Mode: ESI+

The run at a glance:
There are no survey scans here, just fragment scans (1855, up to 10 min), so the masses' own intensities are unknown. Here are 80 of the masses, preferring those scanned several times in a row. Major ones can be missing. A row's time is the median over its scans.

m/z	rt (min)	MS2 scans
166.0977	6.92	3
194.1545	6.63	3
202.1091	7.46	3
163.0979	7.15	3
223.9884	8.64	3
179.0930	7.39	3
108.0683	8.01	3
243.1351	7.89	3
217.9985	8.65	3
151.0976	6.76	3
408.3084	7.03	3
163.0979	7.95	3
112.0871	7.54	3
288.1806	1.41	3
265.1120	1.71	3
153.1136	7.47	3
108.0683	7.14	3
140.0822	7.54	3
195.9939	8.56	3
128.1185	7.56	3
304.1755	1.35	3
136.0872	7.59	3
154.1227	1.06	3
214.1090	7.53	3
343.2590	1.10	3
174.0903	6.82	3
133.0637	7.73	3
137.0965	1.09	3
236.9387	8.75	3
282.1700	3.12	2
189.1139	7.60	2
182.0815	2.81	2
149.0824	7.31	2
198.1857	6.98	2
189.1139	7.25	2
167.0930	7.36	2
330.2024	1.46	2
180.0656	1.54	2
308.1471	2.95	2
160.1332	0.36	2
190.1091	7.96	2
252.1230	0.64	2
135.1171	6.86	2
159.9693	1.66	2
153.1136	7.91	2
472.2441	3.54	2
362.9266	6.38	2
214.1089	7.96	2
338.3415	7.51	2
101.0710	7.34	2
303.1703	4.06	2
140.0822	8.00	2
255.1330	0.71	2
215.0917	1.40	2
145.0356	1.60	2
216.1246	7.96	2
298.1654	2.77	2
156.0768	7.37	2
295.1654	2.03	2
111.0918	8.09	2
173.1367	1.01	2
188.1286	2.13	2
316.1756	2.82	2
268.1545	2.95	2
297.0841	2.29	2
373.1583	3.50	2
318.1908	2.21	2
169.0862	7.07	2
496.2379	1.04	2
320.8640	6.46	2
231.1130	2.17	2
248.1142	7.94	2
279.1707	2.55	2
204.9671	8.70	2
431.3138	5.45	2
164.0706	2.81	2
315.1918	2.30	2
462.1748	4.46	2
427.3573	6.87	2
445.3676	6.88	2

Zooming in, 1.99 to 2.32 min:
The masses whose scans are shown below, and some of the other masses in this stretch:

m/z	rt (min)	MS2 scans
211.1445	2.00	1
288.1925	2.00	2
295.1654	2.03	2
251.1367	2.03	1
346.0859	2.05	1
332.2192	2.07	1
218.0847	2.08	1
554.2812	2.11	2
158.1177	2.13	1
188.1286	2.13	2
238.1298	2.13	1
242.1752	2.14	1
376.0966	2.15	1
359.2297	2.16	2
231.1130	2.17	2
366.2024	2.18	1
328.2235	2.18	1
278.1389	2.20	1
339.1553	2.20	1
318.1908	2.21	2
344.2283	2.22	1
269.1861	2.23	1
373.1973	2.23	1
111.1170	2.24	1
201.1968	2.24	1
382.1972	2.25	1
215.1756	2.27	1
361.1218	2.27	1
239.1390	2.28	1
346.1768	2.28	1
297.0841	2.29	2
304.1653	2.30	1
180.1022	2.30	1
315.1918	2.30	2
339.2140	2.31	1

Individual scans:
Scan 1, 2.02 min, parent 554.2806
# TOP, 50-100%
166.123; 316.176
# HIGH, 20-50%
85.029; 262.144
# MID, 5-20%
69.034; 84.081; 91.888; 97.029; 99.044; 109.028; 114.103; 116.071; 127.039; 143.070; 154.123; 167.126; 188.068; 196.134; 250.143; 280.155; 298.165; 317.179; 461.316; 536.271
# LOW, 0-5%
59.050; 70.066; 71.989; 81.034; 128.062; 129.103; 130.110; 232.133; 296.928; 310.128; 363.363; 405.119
Best ion formula, uncertain: C24H44NO13+. Another ion of the same compound would help confirm this.
Fragment ions: m/z 536.271 C24H42NO12+ loss of H2O; m/z 316.176 C15H26NO6+; m/z 298.165 C15H24NO5+; m/z 280.155 C15H22NO4+; m/z 262.144 C15H20NO3+; m/z 250.143 C14H20NO3+; m/z 232.133 C14H18NO2+; m/z 196.134 C11H18NO2+; m/z 166.123 C10H16NO+; m/z 154.123 C9H16NO+; m/z 143.070 C7H11O3+; m/z 127.039 C6H7O3+; m/z 116.071 C5H10NO2+; m/z 109.028 C6H5O2+; m/z 99.044 C5H7O2+; m/z 97.029 C5H5O2+; m/z 85.029 C4H5O2+; m/z 84.081 C5H10N+; m/z 69.034 C4H5O+; m/z 59.050 C3H7O+

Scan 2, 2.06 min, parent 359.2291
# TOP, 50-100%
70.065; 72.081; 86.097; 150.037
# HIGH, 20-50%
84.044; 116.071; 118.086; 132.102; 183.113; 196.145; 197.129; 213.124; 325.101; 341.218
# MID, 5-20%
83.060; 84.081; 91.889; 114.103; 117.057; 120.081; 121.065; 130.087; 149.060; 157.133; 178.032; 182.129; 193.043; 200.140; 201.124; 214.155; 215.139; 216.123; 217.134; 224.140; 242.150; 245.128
Best ion formula, uncertain: C16H31N4O5+.
Fragment ions: m/z 341.218 C16H29N4O4+ loss of H2O; m/z 245.128 C14H17N2O2+; m/z 242.150 C11H20N3O3+ loss of C5H11NO2; m/z 224.140 C11H18N3O2+ loss of C5H13NO3; m/z 217.134 C13H17N2O+; m/z 216.123 C10H18NO4+ loss of C6H13N3O; m/z 215.139 C10H19N2O3+ loss of C6H12N2O2; m/z 214.155 C10H20N3O2+ loss of C6H11NO3; m/z 213.124 C10H17N2O3+ loss of C6H14N2O2; m/z 201.124 C9H17N2O3+ loss of C7H14N2O2; m/z 200.140 C9H18N3O2+ loss of C7H13NO3; m/z 197.129 C10H17N2O2+ loss of C6H14N2O3; m/z 196.145 C10H18N3O+ loss of C6H13NO4; m/z 183.113 C9H15N2O2+ loss of C7H16N2O3; m/z 182.129 C9H16N3O+ loss of C7H15NO4; m/z 157.133 C8H17N2O+; m/z 149.060 C9H9O2+; m/z 132.102 C6H14NO2+; m/z 130.087 C6H12NO2+; m/z 121.065 C8H9O+; m/z 120.081 C8H10N+; m/z 118.086 C5H12NO2+; m/z 117.057 C8H7N+•; m/z 116.071 C5H10NO2+; m/z 114.103 C5H12N3+; m/z 86.097 C5H12N+; m/z 84.081 C5H10N+; m/z 84.044 C4H6NO+; m/z 83.060 C4H7N2+; m/z 72.081 C4H10N+; m/z 70.065 C4H8N+
Candidates for C16H30N4O5 [M+H]+, with the chance of each: Gln-Ile-Val, CCC(C)C(NC(=O)C(N)CCC(N)=O)C(=O)NC(C(=O)O)C(C)C, p=7%; Val-Gln-Ile, CCC(C)C(NC(=O)C(CCC(N)=O)NC(=O)C(N)C(C)C)C(=O)O, p=5%; not listed, p=88%

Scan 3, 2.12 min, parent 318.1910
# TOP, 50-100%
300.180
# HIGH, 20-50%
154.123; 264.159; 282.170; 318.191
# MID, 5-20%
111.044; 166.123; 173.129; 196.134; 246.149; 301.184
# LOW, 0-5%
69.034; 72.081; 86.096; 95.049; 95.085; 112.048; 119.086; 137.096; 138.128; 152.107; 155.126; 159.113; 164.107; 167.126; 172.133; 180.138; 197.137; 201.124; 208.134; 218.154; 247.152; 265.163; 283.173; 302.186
Likely formula C15H27NO6 ([M+H]+, ion C15H28NO6+).
Fragment ions: m/z 318.191 precursor; m/z 300.180 C15H26NO5+ loss of H2O; m/z 282.170 C15H24NO4+ loss of 2 H2O; m/z 264.159 C15H22NO3+ loss of 3 H2O; m/z 246.149 C15H20NO2+; m/z 196.134 C11H18NO2+ loss of C4H10O4; m/z 166.123 C10H16NO+ loss of C5H12O5; m/z 154.123 C9H16NO+ loss of C6H12O5; m/z 111.044 C6H7O2+

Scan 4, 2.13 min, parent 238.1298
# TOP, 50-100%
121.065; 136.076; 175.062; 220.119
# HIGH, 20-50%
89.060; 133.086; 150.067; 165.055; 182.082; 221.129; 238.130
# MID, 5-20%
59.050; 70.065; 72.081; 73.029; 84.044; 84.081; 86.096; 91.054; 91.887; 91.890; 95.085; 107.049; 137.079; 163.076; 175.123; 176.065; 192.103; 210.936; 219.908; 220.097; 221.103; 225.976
Best ion formula, uncertain: C10H16N5O2+.
Fragment ions: m/z 238.130 precursor; m/z 220.119 C10H14N5O+ loss of H2O; m/z 175.062 C8H7N4O+; m/z 150.067 C7H8N3O+ loss of C3H8N2O; m/z 136.076 C8H10NO+ loss of C2H6N4O; m/z 107.049 C7H7O+ loss of C3H9N5O; m/z 95.085 C7H11+ loss of C3H5N5O2; m/z 91.054 C7H7+ loss of C3H9N5O2; m/z 86.096 C5H12N+ loss of C5H4N4O2; m/z 84.081 C5H10N+ loss of C5H6N4O2; m/z 84.044 C4H6NO+ loss of C6H10N4O; m/z 73.029 C3H5O2+ loss of C7H11N5; m/z 72.081 C4H10N+ loss of C6H6N4O2; m/z 70.065 C4H8N+ loss of C6H8N4O2; m/z 59.050 C3H7O+ loss of C7H9N5O

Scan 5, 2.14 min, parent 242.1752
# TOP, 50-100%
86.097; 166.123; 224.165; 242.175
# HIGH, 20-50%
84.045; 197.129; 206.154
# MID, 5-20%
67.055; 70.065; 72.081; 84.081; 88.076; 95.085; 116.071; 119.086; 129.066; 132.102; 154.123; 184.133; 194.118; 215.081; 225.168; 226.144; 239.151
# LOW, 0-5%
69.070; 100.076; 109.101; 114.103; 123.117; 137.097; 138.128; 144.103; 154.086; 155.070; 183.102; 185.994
Best ion formula, uncertain: C13H24NO3+. This spectrum alone may not be enough to confirm it.
Fragment ions: m/z 242.175 precursor; m/z 226.144 C12H20NO3+ loss of CH4; m/z 224.165 C13H22NO2+ loss of H2O; m/z 206.154 C13H20NO+ loss of 2 H2O; m/z 194.118 C11H16NO2+; m/z 184.133 C10H18NO2+ loss of C3H6O; m/z 183.102 C10H15O3+ loss of C3H9N; m/z 166.123 C10H16NO+ loss of C3H8O2; m/z 154.123 C9H16NO+ loss of C4H8O2; m/z 138.128 C9H16N+ loss of C4H8O3; m/z 132.102 C6H14NO2+ loss of C7H10O; m/z 119.086 C9H11+; m/z 116.071 C5H10NO2+ loss of C8H14O; m/z 109.101 C8H13+ loss of C5H11NO3; m/z 95.085 C7H11+ loss of C6H13NO3; m/z 88.076 C4H10NO+ loss of C9H14O2; m/z 86.097 C5H12N+ loss of C8H12O3; m/z 84.081 C5H10N+ loss of C8H14O3; m/z 84.045 C4H6NO+ loss of C9H18O2; m/z 72.081 C4H10N+ loss of C9H14O3; m/z 70.065 C4H8N+ loss of C9H16O3; m/z 67.055 C5H7+ loss of C8H17NO3

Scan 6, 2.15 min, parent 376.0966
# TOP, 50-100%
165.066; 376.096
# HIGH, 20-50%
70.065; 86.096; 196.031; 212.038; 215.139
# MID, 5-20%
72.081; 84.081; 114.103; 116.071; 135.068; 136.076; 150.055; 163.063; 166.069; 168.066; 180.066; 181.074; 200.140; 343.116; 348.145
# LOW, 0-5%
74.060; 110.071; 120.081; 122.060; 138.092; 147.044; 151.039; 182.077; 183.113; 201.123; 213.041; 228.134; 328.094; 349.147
Best ion formula, uncertain: C17H18N3O5S+.
Fragment ions: m/z 376.096 precursor; m/z 343.116 C17H17N3O5+•; m/z 212.038 C9H10NO3S+ loss of C8H8N2O2; m/z 181.074 C9H11NO3+•; m/z 180.066 C9H10NO3+ loss of C8H8N2O2S; m/z 168.066 C8H10NO3+; m/z 165.066 C8H9N2O2+; m/z 150.055 C8H8NO2+; m/z 147.044 C9H7O2+; m/z 136.076 C8H10NO+; m/z 122.060 C7H8NO+; m/z 120.081 C8H10N+; m/z 116.071 C5H10NO2+; m/z 114.103 C5H12N3+; m/z 110.071 C5H8N3+; m/z 86.096 C5H12N+; m/z 84.081 C5H10N+; m/z 74.060 C3H8NO+; m/z 72.081 C4H10N+; m/z 70.065 C4H8N+

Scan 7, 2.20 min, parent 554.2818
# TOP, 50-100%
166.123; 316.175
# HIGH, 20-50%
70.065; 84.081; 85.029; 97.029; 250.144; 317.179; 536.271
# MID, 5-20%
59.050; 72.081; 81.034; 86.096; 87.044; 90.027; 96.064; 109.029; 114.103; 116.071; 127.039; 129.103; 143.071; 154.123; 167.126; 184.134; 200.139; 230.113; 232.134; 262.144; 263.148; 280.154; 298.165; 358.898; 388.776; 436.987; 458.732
Ranked ion formulas (unconfirmed): C25H40N5O9+, score 0.19. Precursor loses H2O to 536.271. By mass alone: 166.123 C10H16NO+, 154.123 C9H16NO+, 143.071 C7H11O3+, 129.103 C6H13N2O+, 127.039 C6H7O3+, 116.071 C5H10NO2+, 114.103 C5H12N3+, 109.029 C6H5O2+, 97.029 C5H5O2+, 87.044 C4H7O2+, 86.096 C5H12N+, 85.029 C4H5O2+, 84.081 C5H10N+, 81.034 C5H5O+, 72.081 C4H10N+, 70.065 C4H8N+, 59.050 C3H7O+. Possible markers: 86.096 (leucine or isoleucine immonium), 84.081 (lysine or pipecolate immonium), 70.065 (proline immonium).

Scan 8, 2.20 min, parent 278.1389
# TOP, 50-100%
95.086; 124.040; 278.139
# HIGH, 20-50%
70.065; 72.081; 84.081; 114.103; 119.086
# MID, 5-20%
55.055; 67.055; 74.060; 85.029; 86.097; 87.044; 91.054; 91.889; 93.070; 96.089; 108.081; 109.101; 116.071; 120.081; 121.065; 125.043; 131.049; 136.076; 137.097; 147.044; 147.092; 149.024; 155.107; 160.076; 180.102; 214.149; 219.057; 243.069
Likely formula C15H19NO4 ([M+H]+, ion C15H20NO4+).
Fragment ions: m/z 278.139 precursor; m/z 180.102 C10H14NO2+ loss of C5H6O2; m/z 160.076 C10H10NO+ loss of C5H10O3; m/z 155.107 C9H15O2+ loss of C6H5NO2; m/z 149.024 C8H5O3+ loss of C7H15NO; m/z 147.044 C9H7O2+ loss of C6H13NO2; m/z 137.097 C9H13O+ loss of C6H7NO3; m/z 136.076 C8H10NO+ loss of C7H10O3; m/z 131.049 C9H7O+ loss of C6H13NO3; m/z 124.040 C6H6NO2+ loss of C9H14O2; m/z 121.065 C8H9O+ loss of C7H11NO3; m/z 120.081 C8H10N+ loss of C7H10O4; m/z 119.086 C9H11+ loss of C6H9NO4; m/z 116.071 C5H10NO2+ loss of C10H10O2; m/z 109.101 C8H13+ loss of C7H7NO4; m/z 108.081 C7H10N+ loss of C8H10O4; m/z 95.086 C7H11+ loss of C8H9NO4; m/z 93.070 C7H9+ loss of C8H11NO4; m/z 91.054 C7H7+ loss of C8H13NO4; m/z 87.044 C4H7O2+ loss of C11H13NO2; m/z 86.097 C5H12N+ loss of C10H8O4; m/z 85.029 C4H5O2+ loss of C11H15NO2; m/z 84.081 C5H10N+ loss of C10H10O4; m/z 74.060 C3H8NO+; m/z 72.081 C4H10N+; m/z 70.065 C4H8N+; m/z 67.055 C5H7+; m/z 55.055 C4H7+

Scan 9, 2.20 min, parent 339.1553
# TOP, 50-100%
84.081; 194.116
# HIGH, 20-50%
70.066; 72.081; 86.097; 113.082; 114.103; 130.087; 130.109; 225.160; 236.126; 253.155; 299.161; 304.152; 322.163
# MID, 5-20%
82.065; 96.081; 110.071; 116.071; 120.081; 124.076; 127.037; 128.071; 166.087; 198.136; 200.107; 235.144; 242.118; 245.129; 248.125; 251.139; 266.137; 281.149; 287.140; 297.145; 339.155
Best ion formula, uncertain: C16H23N2O6+. This scan alone may not settle the call.
Fragment ions: m/z 339.155 precursor; m/z 297.145 C14H21N2O5+ loss of C2H2O; m/z 281.149 C14H21N2O4+ loss of C2H2O2; m/z 253.155 C13H21N2O3+ loss of C3H2O3; m/z 251.139 C13H19N2O3+ loss of C3H4O3; m/z 245.129 C14H17N2O2+ loss of C2H6O4; m/z 242.118 C15H16NO2+; m/z 235.144 C13H19N2O2+ loss of C3H4O4; m/z 225.160 C12H21N2O2+ loss of C4H2O4; m/z 200.107 C13H14NO+ loss of C3H9NO5; m/z 166.087 C9H12NO2+ loss of C7H11NO4; m/z 130.087 C6H12NO2+; m/z 128.071 C6H10NO2+; m/z 124.076 C7H10NO+; m/z 120.081 C8H10N+; m/z 116.071 C5H10NO2+; m/z 96.081 C6H10N+; m/z 86.097 C5H12N+; m/z 84.081 C5H10N+; m/z 82.065 C5H8N+; m/z 72.081 C4H10N+; m/z 70.066 C4H8N+

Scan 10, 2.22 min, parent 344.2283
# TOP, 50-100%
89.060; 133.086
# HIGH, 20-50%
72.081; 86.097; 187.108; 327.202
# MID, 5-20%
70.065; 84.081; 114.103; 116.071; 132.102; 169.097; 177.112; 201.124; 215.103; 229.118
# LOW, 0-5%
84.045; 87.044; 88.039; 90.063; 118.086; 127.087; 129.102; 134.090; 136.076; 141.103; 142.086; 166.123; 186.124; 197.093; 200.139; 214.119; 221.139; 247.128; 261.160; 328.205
Ion formula C14H34NO8+; adduct and structure open.
Fragment ions: m/z 327.202 C14H31O8+ loss of NH3; m/z 177.112 C8H17O4+; m/z 133.086 C6H13O3+; m/z 89.060 C4H9O2+

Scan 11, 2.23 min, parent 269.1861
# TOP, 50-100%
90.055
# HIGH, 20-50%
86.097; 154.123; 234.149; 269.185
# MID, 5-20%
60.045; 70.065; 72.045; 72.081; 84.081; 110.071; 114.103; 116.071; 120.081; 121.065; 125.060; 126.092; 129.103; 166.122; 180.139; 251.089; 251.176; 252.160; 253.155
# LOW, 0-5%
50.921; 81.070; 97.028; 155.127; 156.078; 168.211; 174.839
Best ion formula, uncertain: C14H25N2O3+.
Fragment ions: m/z 269.185 precursor; m/z 253.155 C13H21N2O3+ loss of CH4; m/z 252.160 C14H22NO3+ loss of NH3; m/z 251.176 C14H23N2O2+ loss of H2O; m/z 234.149 C14H20NO2+ loss of H2O + NH3; m/z 180.139 C11H18NO+ loss of C3H7NO2; m/z 166.122 C10H16NO+ loss of C4H9NO2; m/z 154.123 C9H16NO+ loss of C5H9NO2; m/z 129.103 C6H13N2O+ loss of C8H12O2; m/z 126.092 C7H12NO+ loss of C7H13NO2; m/z 125.060 C7H9O2+ loss of C7H16N2O; m/z 121.065 C8H9O+ loss of C6H16N2O2; m/z 120.081 C8H10N+ loss of C6H15NO3; m/z 116.071 C5H10NO2+ loss of C9H15NO; m/z 97.028 C5H5O2+ loss of C9H20N2O; m/z 90.055 C3H8NO2+ loss of C11H17NO; m/z 86.097 C5H12N+ loss of C9H13NO3; m/z 84.081 C5H10N+ loss of C9H15NO3; m/z 72.081 C4H10N+ loss of C10H15NO3; m/z 72.045 C3H6NO+ loss of C11H19NO2; m/z 70.065 C4H8N+ loss of C10H17NO3; m/z 60.045 C2H6NO+

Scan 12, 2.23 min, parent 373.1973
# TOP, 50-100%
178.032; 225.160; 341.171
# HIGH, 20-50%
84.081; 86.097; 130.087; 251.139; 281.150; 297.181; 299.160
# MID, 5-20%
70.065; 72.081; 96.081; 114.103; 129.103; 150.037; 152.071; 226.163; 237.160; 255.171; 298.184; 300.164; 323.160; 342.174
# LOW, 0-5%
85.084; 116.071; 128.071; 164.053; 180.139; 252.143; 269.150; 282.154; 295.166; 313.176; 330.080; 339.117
Best ion formula, uncertain: C17H29N2O7+.
Fragment ions: m/z 341.171 C16H25N2O6+ loss of CH4O; m/z 323.160 C16H23N2O5+; m/z 299.160 C14H23N2O5+ loss of C3H6O2; m/z 297.181 C15H25N2O4+ loss of C2H4O3; m/z 281.150 C14H21N2O4+ loss of C3H8O3; m/z 255.171 C13H23N2O3+ loss of C4H6O4; m/z 251.139 C13H19N2O3+ loss of C4H10O4; m/z 237.160 C13H21N2O2+ loss of C4H8O5; m/z 225.160 C12H21N2O2+ loss of C5H8O5; m/z 152.071 C8H10NO2+; m/z 130.087 C6H12NO2+; m/z 129.103 C6H13N2O+; m/z 96.081 C6H10N+; m/z 86.097 C5H12N+; m/z 84.081 C5H10N+; m/z 72.081 C4H10N+; m/z 70.065 C4H8N+

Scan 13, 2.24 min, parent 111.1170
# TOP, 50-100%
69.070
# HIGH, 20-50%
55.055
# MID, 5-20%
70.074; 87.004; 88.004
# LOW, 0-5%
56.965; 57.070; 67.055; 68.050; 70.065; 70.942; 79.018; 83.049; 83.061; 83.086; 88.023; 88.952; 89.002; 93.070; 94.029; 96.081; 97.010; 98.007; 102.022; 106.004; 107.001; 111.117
Ion formula C8H15+; adduct and structure open.
Fragment ions: m/z 111.117 precursor; m/z 69.070 C5H9+ loss of C3H6; m/z 55.055 C4H7+ loss of C4H8

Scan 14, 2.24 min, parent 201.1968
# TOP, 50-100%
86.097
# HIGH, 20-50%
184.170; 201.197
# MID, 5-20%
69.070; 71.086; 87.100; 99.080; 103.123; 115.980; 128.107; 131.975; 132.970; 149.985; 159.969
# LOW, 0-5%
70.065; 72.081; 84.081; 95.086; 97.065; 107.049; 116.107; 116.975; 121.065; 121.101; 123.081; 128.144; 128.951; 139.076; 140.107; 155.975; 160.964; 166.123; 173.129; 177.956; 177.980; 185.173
[M+H]+ of C11H24N2O; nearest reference CCCCCC(=O)NCCCCCN, or a close isomer.
Fragment ions: m/z 201.197 precursor; m/z 184.170 C11H22NO+ loss of NH3; m/z 128.107 C7H14NO+ loss of C4H11N; m/z 116.107 C6H14NO+ loss of C5H11N; m/z 103.123 C5H15N2+ loss of C6H10O; m/z 99.080 C6H11O+ loss of C5H14N2; m/z 86.097 C5H12N+ loss of C6H13NO; m/z 71.086 C5H11+ loss of C6H14N2O; m/z 69.070 C5H9+ loss of C6H16N2O

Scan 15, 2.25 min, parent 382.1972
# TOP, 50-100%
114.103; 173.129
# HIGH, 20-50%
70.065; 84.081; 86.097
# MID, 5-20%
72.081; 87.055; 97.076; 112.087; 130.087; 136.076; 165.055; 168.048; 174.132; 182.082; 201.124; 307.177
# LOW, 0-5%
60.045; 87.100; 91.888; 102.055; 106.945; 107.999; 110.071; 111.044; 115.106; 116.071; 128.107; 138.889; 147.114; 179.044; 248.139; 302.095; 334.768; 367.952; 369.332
Likely formula C18H27N3O6 ([M+H]+, ion C18H28N3O6+).
Fragment ions: m/z 201.124 C9H17N2O3+ loss of C9H11NO3; m/z 182.082 C9H12NO3+; m/z 173.129 C8H17N2O2+; m/z 165.055 C9H9O3+; m/z 136.076 C8H10NO+; m/z 130.087 C6H12NO2+; m/z 128.107 C7H14NO+; m/z 116.071 C5H10NO2+; m/z 114.103 C5H12N3+; m/z 112.087 C5H10N3+; m/z 110.071 C5H8N3+; m/z 97.076 C5H9N2+; m/z 87.055 C3H7N2O+; m/z 86.097 C5H12N+; m/z 84.081 C5H10N+; m/z 72.081 C4H10N+; m/z 70.065 C4H8N+; m/z 60.045 C2H6NO+

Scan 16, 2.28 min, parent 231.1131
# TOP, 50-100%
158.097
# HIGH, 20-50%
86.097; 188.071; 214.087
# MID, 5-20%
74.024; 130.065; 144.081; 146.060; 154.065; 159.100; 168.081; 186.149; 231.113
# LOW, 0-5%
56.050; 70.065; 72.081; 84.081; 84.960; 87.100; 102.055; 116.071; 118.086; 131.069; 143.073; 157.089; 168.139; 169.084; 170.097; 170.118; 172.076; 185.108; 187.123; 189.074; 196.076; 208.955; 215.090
Level 3: C13H14N2O2 | [M+H]+ | Tetrahydroharman-3-carboxylic acid or isomer | CC1NC(C(=O)O)Cc2c1[nH]c1ccccc21.
Fragment ions: m/z 231.113 precursor; m/z 214.087 C13H12NO2+ loss of NH3; m/z 196.076 C13H10NO+ loss of H2O + NH3; m/z 188.071 C11H10NO2+ loss of C2H5N; m/z 187.123 C12H15N2+ loss of CO2; m/z 185.108 C12H13N2+ loss of CH2O2; m/z 172.076 C11H10NO+ loss of C2H5NO; m/z 170.097 C12H12N+ loss of CH3NO2; m/z 168.081 C12H10N+ loss of CH5NO2; m/z 158.097 C11H12N+ loss of C2H3NO2; m/z 154.065 C11H8N+ loss of C2H7NO2; m/z 146.060 C9H8NO+ loss of C4H7NO; m/z 144.081 C10H10N+ loss of C3H5NO2; m/z 130.065 C9H8N+ loss of C4H7NO2; m/z 102.055 C4H8NO2+ loss of C9H7N; m/z 74.024 C2H4NO2+ loss of C11H11N; m/z 56.050 C3H6N+ loss of C10H9NO2

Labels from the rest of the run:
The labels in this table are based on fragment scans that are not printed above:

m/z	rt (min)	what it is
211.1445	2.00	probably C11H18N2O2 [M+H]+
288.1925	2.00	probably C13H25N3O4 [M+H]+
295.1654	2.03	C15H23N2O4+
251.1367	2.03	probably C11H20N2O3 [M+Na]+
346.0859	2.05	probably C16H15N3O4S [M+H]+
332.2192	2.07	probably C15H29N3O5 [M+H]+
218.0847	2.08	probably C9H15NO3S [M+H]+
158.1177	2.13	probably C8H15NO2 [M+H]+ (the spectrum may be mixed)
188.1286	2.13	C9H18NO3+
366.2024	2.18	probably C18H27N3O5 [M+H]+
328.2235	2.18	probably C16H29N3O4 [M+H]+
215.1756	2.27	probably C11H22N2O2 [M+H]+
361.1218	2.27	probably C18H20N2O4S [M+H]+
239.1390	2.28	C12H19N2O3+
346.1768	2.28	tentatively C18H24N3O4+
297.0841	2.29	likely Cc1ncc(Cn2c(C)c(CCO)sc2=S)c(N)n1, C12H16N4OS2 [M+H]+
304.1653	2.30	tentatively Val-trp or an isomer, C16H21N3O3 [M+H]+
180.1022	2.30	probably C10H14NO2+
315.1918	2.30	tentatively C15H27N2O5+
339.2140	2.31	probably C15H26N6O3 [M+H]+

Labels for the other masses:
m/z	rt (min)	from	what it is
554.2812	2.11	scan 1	tentatively C24H44NO13+
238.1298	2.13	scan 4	tentatively C10H16N5O2+
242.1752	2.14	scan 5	tentatively C13H24NO3+
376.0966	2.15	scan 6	tentatively C17H18N3O5S+
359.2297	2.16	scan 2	tentatively C16H31N4O5+
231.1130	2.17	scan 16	tentatively Tetrahydroharman-3-carboxylic acid or an isomer, C13H14N2O2 [M+H]+
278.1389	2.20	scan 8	probably C15H19NO4 [M+H]+
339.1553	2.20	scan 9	tentatively C16H23N2O6+
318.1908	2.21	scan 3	probably C15H27NO6 [M+H]+
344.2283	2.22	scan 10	C14H34NO8+
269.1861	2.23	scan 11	tentatively C14H25N2O3+
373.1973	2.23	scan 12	tentatively C17H29N2O7+
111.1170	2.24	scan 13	C8H15+
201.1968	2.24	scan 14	tentatively CCCCCC(=O)NCCCCCN or an isomer, C11H24N2O [M+H]+
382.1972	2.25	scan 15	probably C18H27N3O6 [M+H]+